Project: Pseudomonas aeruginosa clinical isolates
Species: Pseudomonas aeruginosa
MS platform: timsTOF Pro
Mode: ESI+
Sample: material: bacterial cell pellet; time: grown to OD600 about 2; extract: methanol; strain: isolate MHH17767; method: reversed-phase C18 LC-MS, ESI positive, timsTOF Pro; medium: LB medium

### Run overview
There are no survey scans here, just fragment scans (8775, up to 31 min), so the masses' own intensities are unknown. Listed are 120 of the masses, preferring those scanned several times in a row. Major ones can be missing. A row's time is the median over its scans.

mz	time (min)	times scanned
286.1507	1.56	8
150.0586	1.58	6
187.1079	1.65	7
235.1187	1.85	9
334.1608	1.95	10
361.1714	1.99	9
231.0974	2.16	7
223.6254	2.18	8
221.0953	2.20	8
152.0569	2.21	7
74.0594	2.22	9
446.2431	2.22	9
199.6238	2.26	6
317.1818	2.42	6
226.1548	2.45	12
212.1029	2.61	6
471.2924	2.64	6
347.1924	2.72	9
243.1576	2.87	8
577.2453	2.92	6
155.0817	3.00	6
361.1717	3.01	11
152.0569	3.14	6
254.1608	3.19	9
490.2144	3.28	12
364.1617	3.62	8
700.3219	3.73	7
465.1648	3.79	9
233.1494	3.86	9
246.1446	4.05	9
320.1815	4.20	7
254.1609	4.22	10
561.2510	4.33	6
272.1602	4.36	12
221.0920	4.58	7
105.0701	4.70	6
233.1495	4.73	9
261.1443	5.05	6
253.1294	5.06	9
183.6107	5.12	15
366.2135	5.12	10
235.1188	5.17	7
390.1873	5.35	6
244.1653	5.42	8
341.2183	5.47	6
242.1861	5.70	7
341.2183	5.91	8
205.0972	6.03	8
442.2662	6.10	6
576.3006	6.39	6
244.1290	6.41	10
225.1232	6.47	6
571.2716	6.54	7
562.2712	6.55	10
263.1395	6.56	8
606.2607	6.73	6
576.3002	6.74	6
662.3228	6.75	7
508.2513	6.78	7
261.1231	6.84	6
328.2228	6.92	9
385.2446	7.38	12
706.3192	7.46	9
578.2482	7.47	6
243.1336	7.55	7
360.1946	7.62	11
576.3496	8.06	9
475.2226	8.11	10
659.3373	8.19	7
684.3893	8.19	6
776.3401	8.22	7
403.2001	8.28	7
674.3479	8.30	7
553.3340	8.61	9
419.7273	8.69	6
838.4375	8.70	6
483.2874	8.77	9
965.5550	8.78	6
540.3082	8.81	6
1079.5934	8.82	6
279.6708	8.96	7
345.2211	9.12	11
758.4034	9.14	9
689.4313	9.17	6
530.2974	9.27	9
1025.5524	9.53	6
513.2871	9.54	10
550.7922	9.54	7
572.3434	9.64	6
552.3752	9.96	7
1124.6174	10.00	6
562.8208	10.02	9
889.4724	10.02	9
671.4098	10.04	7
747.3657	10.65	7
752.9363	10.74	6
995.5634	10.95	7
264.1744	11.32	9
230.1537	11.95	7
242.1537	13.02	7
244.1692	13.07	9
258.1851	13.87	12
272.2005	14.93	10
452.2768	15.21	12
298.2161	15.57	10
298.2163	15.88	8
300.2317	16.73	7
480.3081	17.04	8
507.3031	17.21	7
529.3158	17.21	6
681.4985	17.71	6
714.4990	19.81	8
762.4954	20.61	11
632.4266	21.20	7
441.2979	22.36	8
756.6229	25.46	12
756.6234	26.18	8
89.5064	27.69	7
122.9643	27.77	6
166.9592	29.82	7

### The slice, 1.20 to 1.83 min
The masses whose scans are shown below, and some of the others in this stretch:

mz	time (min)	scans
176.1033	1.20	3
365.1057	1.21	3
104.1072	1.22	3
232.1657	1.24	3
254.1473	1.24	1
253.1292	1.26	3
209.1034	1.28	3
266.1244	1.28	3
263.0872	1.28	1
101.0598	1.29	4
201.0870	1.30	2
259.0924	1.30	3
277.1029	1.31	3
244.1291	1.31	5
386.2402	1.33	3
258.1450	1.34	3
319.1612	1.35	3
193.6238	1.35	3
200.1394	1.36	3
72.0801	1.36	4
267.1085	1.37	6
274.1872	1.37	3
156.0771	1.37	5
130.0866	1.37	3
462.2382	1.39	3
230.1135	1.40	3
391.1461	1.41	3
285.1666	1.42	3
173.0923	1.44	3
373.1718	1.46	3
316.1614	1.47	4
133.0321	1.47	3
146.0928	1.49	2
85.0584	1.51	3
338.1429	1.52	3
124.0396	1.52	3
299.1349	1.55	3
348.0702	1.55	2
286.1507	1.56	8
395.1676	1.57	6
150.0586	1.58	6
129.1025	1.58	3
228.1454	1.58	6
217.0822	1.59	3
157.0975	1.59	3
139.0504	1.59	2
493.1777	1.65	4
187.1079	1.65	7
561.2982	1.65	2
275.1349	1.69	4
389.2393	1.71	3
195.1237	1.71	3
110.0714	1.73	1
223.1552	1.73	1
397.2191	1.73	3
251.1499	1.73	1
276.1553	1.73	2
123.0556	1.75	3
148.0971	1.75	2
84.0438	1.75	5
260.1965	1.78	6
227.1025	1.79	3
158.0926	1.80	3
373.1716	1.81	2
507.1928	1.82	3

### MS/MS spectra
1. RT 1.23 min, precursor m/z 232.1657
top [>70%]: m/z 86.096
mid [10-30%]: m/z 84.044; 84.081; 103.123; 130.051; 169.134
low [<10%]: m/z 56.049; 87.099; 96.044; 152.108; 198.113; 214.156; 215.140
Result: Losses from the precursor: C5H7NO3 to 103.123. [M+H]+ of C10H21N3O3, probably 2-amino-5-(5-aminopentylamino)-5-oxopentanoic acid, NCCCCCNC(=O)CCC(N)C(=O)O. Class: Carboxylic acids and derivatives.
Chance of each structure for C10H21N3O3 [M+H]+:
- 0.74 2-amino-5-(5-aminopentylamino)-5-oxopentanoic acid, NCCCCCNC(=O)CCC(N)C(=O)O
- 0.26 none of these

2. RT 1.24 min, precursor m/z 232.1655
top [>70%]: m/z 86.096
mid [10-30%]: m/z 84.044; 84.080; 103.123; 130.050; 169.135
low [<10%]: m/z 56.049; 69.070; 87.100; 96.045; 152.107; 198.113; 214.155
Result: Losses from the precursor: C5H7NO3 to 103.123. [M+H]+ of C10H21N3O3, probably 2-amino-5-(5-aminopentylamino)-5-oxopentanoic acid, NCCCCCNC(=O)CCC(N)C(=O)O. Class: Carboxylic acids and derivatives.
Chance of each structure for C10H21N3O3 [M+H]+:
- 0.74 2-amino-5-(5-aminopentylamino)-5-oxopentanoic acid, NCCCCCNC(=O)CCC(N)C(=O)O
- 0.26 none of these

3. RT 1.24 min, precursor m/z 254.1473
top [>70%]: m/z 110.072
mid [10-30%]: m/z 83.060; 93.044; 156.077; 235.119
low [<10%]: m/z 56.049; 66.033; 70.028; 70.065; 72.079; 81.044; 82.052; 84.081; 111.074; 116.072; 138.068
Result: Elutes with scan 1, and the two masses fit one molecule, C10H21N3O3, as [M+H]+ there and [M+Na]+ here. Tentatively 2-amino-5-(5-aminopentylamino)-5-oxopentanoic acid, NCCCCCNC(=O)CCC(N)C(=O)O (C10H21N3O3, [M+Na]+). Class: Carboxylic acids and derivatives. Another ion of the same compound would help confirm this.

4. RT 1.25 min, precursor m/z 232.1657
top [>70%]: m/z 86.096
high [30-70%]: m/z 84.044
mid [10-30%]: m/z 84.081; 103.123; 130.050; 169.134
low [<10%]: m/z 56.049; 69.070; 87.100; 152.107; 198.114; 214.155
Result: Losses from the precursor: C5H7NO3 to 103.123. [M+H]+ of C10H21N3O3, probably 2-amino-5-(5-aminopentylamino)-5-oxopentanoic acid, NCCCCCNC(=O)CCC(N)C(=O)O. Class: Carboxylic acids and derivatives.
Chance of each structure for C10H21N3O3 [M+H]+:
- 0.74 2-amino-5-(5-aminopentylamino)-5-oxopentanoic acid, NCCCCCNC(=O)CCC(N)C(=O)O
- 0.26 none of these

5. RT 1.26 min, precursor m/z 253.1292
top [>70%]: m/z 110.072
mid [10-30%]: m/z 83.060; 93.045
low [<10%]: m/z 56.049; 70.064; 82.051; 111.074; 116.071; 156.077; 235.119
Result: Tentatively Histidylproline, NC(Cc1c[nH]cn1)C(=O)N1CCCC1C(=O)O or a related isomer (C11H16N4O3, [M+H]+). Class: Carboxylic acids and derivatives.
Chance of each structure for C11H16N4O3 [M+H]+:
- 0.43 Histidylproline, NC(Cc1c[nH]cn1)C(=O)N1CCCC1C(=O)O
- 0.03 Pro-His, O=C(O)C(Cc1cnc[nH]1)NC(=O)C1CCCN1
- 0.54 none of these

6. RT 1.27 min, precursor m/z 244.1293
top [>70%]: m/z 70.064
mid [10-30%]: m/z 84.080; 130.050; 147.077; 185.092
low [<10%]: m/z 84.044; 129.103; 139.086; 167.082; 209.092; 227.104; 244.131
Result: Likely Pro-Gln, NC(=O)CCC(NC(=O)C1CCCN1)C(=O)O or a close isomer (C10H17N3O4, [M+H]+). Class: Carboxylic acids and derivatives.

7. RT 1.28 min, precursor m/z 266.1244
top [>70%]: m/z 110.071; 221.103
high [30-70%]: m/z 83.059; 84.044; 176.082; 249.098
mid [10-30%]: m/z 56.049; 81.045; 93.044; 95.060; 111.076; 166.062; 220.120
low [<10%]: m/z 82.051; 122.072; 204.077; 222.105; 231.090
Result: Losses from the precursor: NH3 to 249.098, CH3NO to 221.103, CH2O2 to 220.120. C11H16N5O3+; most likely C11H15N5O3 as [M+H]+. No structure assigned. Class: Carboxylic acids and derivatives.
Chance of each structure:
- 0.16 NC(=O)CCC1NC(=O)C(Cc2cnc[nH]2)NC1=O as [M+H]+ (in silico)
- 0.06 NC(=O)C(Cc1cnc[nH]1)NC(=O)C1CCC(=O)N1 as [M+H]+
- 0.03 glutaminylhistidine, NC(=O)CCC(N)C(=O)NC(Cc1cnc[nH]1)C(=O)O as [M+H-H2O]+
- 0.75 none of these

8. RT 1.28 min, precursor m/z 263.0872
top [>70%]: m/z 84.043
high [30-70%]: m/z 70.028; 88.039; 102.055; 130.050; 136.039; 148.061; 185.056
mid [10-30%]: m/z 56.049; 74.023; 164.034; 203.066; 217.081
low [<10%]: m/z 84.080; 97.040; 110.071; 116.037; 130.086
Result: Losses from the precursor: C2H4O2 to 203.066. Likely Asp-Glu, NC(CC(=O)O)C(=O)NC(CCC(=O)O)C(=O)O or a close isomer (C9H14N2O7, [M+H]+).

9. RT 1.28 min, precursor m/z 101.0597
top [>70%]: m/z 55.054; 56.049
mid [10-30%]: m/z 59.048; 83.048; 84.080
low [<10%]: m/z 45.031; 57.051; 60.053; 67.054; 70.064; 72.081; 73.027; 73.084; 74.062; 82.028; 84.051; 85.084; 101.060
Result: Losses from the precursor: C2H2O to 59.048, CH2O2 to 55.054. By mass alone: 59.048 C3H7O+, 56.049 C3H6N+, 55.054 C4H7+.

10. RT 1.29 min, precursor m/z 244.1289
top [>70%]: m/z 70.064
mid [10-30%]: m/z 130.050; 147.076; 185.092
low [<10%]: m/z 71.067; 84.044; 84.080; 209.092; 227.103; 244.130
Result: Likely Pro-Gln, NC(=O)CCC(NC(=O)C1CCCN1)C(=O)O or a close isomer (C10H17N3O4, [M+H]+). Class: Carboxylic acids and derivatives.

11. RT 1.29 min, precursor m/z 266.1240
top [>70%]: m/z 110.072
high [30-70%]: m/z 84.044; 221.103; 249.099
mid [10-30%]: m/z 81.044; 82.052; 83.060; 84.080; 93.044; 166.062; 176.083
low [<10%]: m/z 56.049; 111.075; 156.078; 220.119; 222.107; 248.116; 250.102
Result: Losses from the precursor: NH3 to 249.099, CH3NO to 221.103. C11H16N5O3+; most likely C11H15N5O3 as [M+H]+. No structure assigned. Class: Carboxylic acids and derivatives.
Chance of each structure:
- 0.16 NC(=O)CCC1NC(=O)C(Cc2cnc[nH]2)NC1=O as [M+H]+ (in silico)
- 0.06 NC(=O)C(Cc1cnc[nH]1)NC(=O)C1CCC(=O)N1 as [M+H]+
- 0.03 glutaminylhistidine, NC(=O)CCC(N)C(=O)NC(Cc1cnc[nH]1)C(=O)O as [M+H-H2O]+
- 0.75 none of these

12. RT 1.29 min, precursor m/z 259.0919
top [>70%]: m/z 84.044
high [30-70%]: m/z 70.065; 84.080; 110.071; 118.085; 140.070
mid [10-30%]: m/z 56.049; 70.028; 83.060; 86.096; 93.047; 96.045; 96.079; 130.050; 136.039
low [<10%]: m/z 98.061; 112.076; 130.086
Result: Losses from the precursor: C5H7NO3 to 130.050, C6H8O6 to 83.060. Ion formula probably C10H15N2O6+.

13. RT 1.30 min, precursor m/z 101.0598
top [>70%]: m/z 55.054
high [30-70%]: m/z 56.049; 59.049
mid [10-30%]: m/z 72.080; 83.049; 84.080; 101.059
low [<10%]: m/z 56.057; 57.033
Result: Losses from the precursor: H2O to 83.049, C2H2O to 59.049, CH2O2 to 55.054. By mass alone: 59.049 C3H7O+, 57.033 C3H5O+, 56.049 C3H6N+, 55.054 C4H7+.

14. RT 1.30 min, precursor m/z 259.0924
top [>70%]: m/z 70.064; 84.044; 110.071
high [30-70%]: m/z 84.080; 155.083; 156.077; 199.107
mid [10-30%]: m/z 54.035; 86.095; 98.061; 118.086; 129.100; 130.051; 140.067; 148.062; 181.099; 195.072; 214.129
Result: Losses from the precursor: C5H7NO3 to 130.051. Composition C10H15N2O6+; not identified further. A better scan would help confirm this.

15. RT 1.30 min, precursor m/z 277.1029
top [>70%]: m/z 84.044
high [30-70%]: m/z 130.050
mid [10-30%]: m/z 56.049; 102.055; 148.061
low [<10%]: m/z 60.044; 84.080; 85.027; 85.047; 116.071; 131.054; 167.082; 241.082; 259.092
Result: Losses from the precursor: C5H7NO3 to 148.061. Tentatively Glu-glu, NC(CCC(=O)O)C(=O)NC(CCC(=O)O)C(=O)O or a related isomer (C10H16N2O7, [M+H]+). Class: Carboxylic acids and derivatives.

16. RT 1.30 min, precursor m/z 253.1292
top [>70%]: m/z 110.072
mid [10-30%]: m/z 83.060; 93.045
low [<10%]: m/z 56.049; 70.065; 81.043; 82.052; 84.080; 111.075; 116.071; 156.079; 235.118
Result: Tentatively Histidylproline, NC(Cc1c[nH]cn1)C(=O)N1CCCC1C(=O)O or a related isomer (C11H16N4O3, [M+H]+). Class: Carboxylic acids and derivatives.
Chance of each structure for C11H16N4O3 [M+H]+:
- 0.42 Histidylproline, NC(Cc1c[nH]cn1)C(=O)N1CCCC1C(=O)O
- 0.03 Pro-His, O=C(O)C(Cc1cnc[nH]1)NC(=O)C1CCCN1
- 0.55 none of these

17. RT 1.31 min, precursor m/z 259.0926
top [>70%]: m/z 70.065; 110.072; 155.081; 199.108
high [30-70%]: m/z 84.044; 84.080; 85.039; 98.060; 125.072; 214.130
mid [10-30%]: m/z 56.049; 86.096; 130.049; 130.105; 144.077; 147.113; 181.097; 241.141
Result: Ion formula probably C10H15N2O6+.

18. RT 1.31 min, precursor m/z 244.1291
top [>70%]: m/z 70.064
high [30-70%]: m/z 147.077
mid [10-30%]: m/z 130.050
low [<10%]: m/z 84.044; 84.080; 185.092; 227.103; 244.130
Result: Likely Pro-Gln, NC(=O)CCC(NC(=O)C1CCCN1)C(=O)O or a close isomer (C10H17N3O4, [M+H]+). Class: Carboxylic acids and derivatives.

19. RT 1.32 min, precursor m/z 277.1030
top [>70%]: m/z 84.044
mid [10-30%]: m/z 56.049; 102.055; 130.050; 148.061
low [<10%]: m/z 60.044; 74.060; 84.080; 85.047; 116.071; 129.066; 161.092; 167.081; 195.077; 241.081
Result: Losses from the precursor: C5H7NO3 to 148.061. Tentatively Glu-glu, NC(CCC(=O)O)C(=O)NC(CCC(=O)O)C(=O)O or a related isomer (C10H16N2O7, [M+H]+).

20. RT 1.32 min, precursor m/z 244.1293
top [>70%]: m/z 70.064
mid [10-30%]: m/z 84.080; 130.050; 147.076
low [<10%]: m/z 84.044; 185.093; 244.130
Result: Likely Pro-Gln, NC(=O)CCC(NC(=O)C1CCCN1)C(=O)O or a close isomer (C10H17N3O4, [M+H]+).

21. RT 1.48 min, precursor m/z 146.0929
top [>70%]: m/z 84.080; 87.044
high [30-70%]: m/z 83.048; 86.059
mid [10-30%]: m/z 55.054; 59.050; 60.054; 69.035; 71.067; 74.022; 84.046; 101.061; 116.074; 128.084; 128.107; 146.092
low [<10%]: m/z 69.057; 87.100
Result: C5H12N3O2+; most likely C5H11N3O2 as [M+H]+. No structure assigned.

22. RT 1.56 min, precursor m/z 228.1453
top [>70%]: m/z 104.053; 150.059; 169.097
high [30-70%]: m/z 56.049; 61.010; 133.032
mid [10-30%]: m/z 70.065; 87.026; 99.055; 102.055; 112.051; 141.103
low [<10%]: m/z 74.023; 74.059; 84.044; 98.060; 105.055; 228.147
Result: Composition C9H18N5O2+; not identified further. A better scan would help confirm this. Some main peaks are unassigned, so the spectrum may be mixed.

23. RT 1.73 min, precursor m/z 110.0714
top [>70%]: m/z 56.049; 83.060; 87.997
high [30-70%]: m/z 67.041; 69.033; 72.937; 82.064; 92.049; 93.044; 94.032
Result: C5H8N3+; most likely C5H7N3 as [M+H]+. No structure assigned.
Chance of each structure for C5H7N3 [M+H]+:
- 0.12 2,3-Diaminopyridine, Nc1cccnc1N
- 0.03 3,4-diaminopyridine, N=c1cc[nH]cc1N
- 0.85 none of these

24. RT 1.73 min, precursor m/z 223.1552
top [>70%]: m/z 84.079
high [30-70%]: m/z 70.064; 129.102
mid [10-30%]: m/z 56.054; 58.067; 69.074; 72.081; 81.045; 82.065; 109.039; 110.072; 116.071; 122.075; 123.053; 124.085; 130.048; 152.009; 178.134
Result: Losses from the precursor: CH3NO to 178.134. Ion formula probably C11H19N4O+. This spectrum alone may not be enough to confirm it. Some main peaks are unassigned, so the spectrum may be mixed.

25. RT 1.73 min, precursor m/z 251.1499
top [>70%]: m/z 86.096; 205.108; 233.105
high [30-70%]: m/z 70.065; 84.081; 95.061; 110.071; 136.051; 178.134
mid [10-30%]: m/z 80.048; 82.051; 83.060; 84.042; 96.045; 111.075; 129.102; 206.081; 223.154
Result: Losses from the precursor: C2H6O to 205.108. By mass alone: 95.061 C5H7N2+, 86.096 C5H12N+, 84.081 C5H10N+, 83.060 C4H7N2+, 70.065 C4H8N+. Often a marker: 86.096 (leucine or isoleucine immonium), 84.081 (lysine or pipecolate immonium), 70.065 (proline immonium); isomers are possible.

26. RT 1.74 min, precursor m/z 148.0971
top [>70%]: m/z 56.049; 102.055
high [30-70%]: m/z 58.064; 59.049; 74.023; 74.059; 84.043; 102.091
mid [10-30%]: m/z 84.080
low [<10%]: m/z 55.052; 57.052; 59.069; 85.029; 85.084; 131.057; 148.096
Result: Composition C6H14NO3+; not identified further. Class: Carboxylic acids and derivatives.

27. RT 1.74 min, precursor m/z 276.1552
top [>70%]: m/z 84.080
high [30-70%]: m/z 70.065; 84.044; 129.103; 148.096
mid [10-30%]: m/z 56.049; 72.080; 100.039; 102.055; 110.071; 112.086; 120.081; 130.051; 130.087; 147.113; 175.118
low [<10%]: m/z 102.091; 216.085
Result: C11H22N3O5+; most likely C11H21N3O5 as [M+H]+. No structure assigned. Class: Carboxylic acids and derivatives.
Chance of each structure for C11H21N3O5 [M+H]+:
- 0.44 H-Glu-Lys-OH, NCCCCC(NC(=O)C(N)CCC(=O)O)C(=O)O
- 0.20 gamma-Glutamyllysine, NCCCCC(NC(=O)CCC(N)C(=O)O)C(=O)O
- 0.11 lysylglutamic acid, NCCCCC(N)C(=O)NC(CCC(=O)O)C(=O)O
- 0.25 none of these

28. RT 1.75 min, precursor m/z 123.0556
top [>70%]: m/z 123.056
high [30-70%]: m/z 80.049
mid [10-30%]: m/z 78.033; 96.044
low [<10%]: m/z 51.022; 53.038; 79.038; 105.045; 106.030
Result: Putatively Nicotinamide (C6H6N2O, [M+H]+): NC(=O)c1cccnc1 Isomers are not excluded.

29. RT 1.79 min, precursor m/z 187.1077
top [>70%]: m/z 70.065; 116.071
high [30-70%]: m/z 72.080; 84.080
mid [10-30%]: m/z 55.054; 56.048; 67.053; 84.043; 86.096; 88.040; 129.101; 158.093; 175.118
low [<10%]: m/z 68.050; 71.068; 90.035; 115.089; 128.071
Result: C8H15N2O3+; most likely C8H14N2O3 as [M+H]+. No structure assigned.
Chance of each structure for C8H14N2O3 [M+H]+:
- 0.46 Alanyl-proline, CC(N)C(=O)N1CCCC1C(=O)O
- 0.54 none of these

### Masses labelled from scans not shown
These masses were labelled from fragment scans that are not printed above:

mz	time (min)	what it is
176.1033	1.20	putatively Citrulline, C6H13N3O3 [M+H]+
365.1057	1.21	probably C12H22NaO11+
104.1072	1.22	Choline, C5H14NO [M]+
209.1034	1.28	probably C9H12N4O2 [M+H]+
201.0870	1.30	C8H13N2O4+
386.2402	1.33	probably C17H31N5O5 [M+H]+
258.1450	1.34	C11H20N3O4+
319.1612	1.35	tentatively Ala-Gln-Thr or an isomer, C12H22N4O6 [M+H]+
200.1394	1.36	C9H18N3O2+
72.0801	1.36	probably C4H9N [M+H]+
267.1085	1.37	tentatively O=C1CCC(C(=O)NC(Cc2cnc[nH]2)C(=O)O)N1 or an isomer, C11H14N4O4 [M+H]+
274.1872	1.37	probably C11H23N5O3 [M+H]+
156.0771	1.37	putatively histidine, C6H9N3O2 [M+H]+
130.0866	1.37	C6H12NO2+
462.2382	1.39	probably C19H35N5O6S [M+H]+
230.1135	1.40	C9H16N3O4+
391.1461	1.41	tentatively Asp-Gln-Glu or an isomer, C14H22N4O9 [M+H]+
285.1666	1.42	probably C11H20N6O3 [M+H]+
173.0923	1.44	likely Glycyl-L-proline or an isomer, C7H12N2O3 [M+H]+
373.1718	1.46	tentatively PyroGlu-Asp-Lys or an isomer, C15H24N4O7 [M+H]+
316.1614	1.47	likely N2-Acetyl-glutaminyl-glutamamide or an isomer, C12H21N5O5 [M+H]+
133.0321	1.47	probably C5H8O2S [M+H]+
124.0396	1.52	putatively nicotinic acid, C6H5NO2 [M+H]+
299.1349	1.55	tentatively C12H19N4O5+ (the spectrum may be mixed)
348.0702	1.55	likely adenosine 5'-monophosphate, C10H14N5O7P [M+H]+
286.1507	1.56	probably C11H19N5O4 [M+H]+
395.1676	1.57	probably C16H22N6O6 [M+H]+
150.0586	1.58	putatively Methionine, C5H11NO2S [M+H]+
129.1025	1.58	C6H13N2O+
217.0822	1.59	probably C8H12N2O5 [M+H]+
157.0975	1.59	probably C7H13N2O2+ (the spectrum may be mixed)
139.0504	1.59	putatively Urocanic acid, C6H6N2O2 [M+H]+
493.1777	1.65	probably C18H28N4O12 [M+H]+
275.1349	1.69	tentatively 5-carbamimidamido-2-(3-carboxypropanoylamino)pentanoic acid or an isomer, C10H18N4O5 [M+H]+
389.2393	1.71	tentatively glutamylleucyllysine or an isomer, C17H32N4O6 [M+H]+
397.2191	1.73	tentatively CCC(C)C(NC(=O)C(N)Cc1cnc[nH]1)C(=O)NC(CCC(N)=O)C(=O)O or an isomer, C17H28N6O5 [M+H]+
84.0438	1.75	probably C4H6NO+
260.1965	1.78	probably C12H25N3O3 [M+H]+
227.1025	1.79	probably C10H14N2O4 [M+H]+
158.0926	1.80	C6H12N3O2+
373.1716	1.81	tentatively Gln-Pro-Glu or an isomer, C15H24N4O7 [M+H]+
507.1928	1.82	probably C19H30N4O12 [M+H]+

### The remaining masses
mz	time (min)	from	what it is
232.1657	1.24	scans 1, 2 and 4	likely 2-amino-5-(5-aminopentylamino)-5-oxopentanoic acid, C10H21N3O3 [M+H]+
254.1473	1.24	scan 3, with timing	probably [M+Na]+ of the molecule that gives 232.1657 (C10H21N3O3)
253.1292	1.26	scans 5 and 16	tentatively Histidylproline or an isomer, C11H16N4O3 [M+H]+
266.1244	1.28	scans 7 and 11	probably C11H15N5O3 [M+H]+
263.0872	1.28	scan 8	likely Asp-Glu or an isomer, C9H14N2O7 [M+H]+
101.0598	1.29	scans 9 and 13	unknown
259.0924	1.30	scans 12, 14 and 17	tentatively C10H15N2O6+
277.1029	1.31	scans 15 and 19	tentatively Glu-glu or an isomer, C10H16N2O7 [M+H]+
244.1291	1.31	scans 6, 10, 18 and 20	likely Pro-Gln or an isomer, C10H17N3O4 [M+H]+
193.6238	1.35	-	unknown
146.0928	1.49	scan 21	probably C5H11N3O2 [M+H]+
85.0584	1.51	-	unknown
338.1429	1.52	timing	probably [M+Na]+ of the molecule that gives 316.1614 (likely N2-Acetyl-glutaminyl-glutamamide or an isomer)
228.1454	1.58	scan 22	probably C9H18N5O2+ (the spectrum may be mixed)
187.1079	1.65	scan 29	probably C8H14N2O3 [M+H]+
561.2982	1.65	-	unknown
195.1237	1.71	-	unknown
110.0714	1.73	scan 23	probably C5H7N3 [M+H]+
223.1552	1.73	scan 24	tentatively C11H19N4O+ (the spectrum may be mixed)
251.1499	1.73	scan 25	unknown
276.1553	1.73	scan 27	probably C11H21N3O5 [M+H]+
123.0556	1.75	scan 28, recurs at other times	putatively Nicotinamide, C6H6N2O [M+H]+ (perhaps background, or a peak's tail)
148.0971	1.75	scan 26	C6H14NO3+

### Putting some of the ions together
- At 1.24 min, 2 masses probably come from one molecule, likely 2-amino-5-(5-aminopentylamino)-5-oxopentanoic acid (C10H21N3O3): 232.1657 [M+H]+ and 254.1473 [M+Na]+.
- At 1.47 min, 2 masses probably come from one molecule, likely N2-Acetyl-glutaminyl-glutamamide or an isomer (C12H21N5O5): 316.1614 [M+H]+ and 338.1429 [M+Na]+.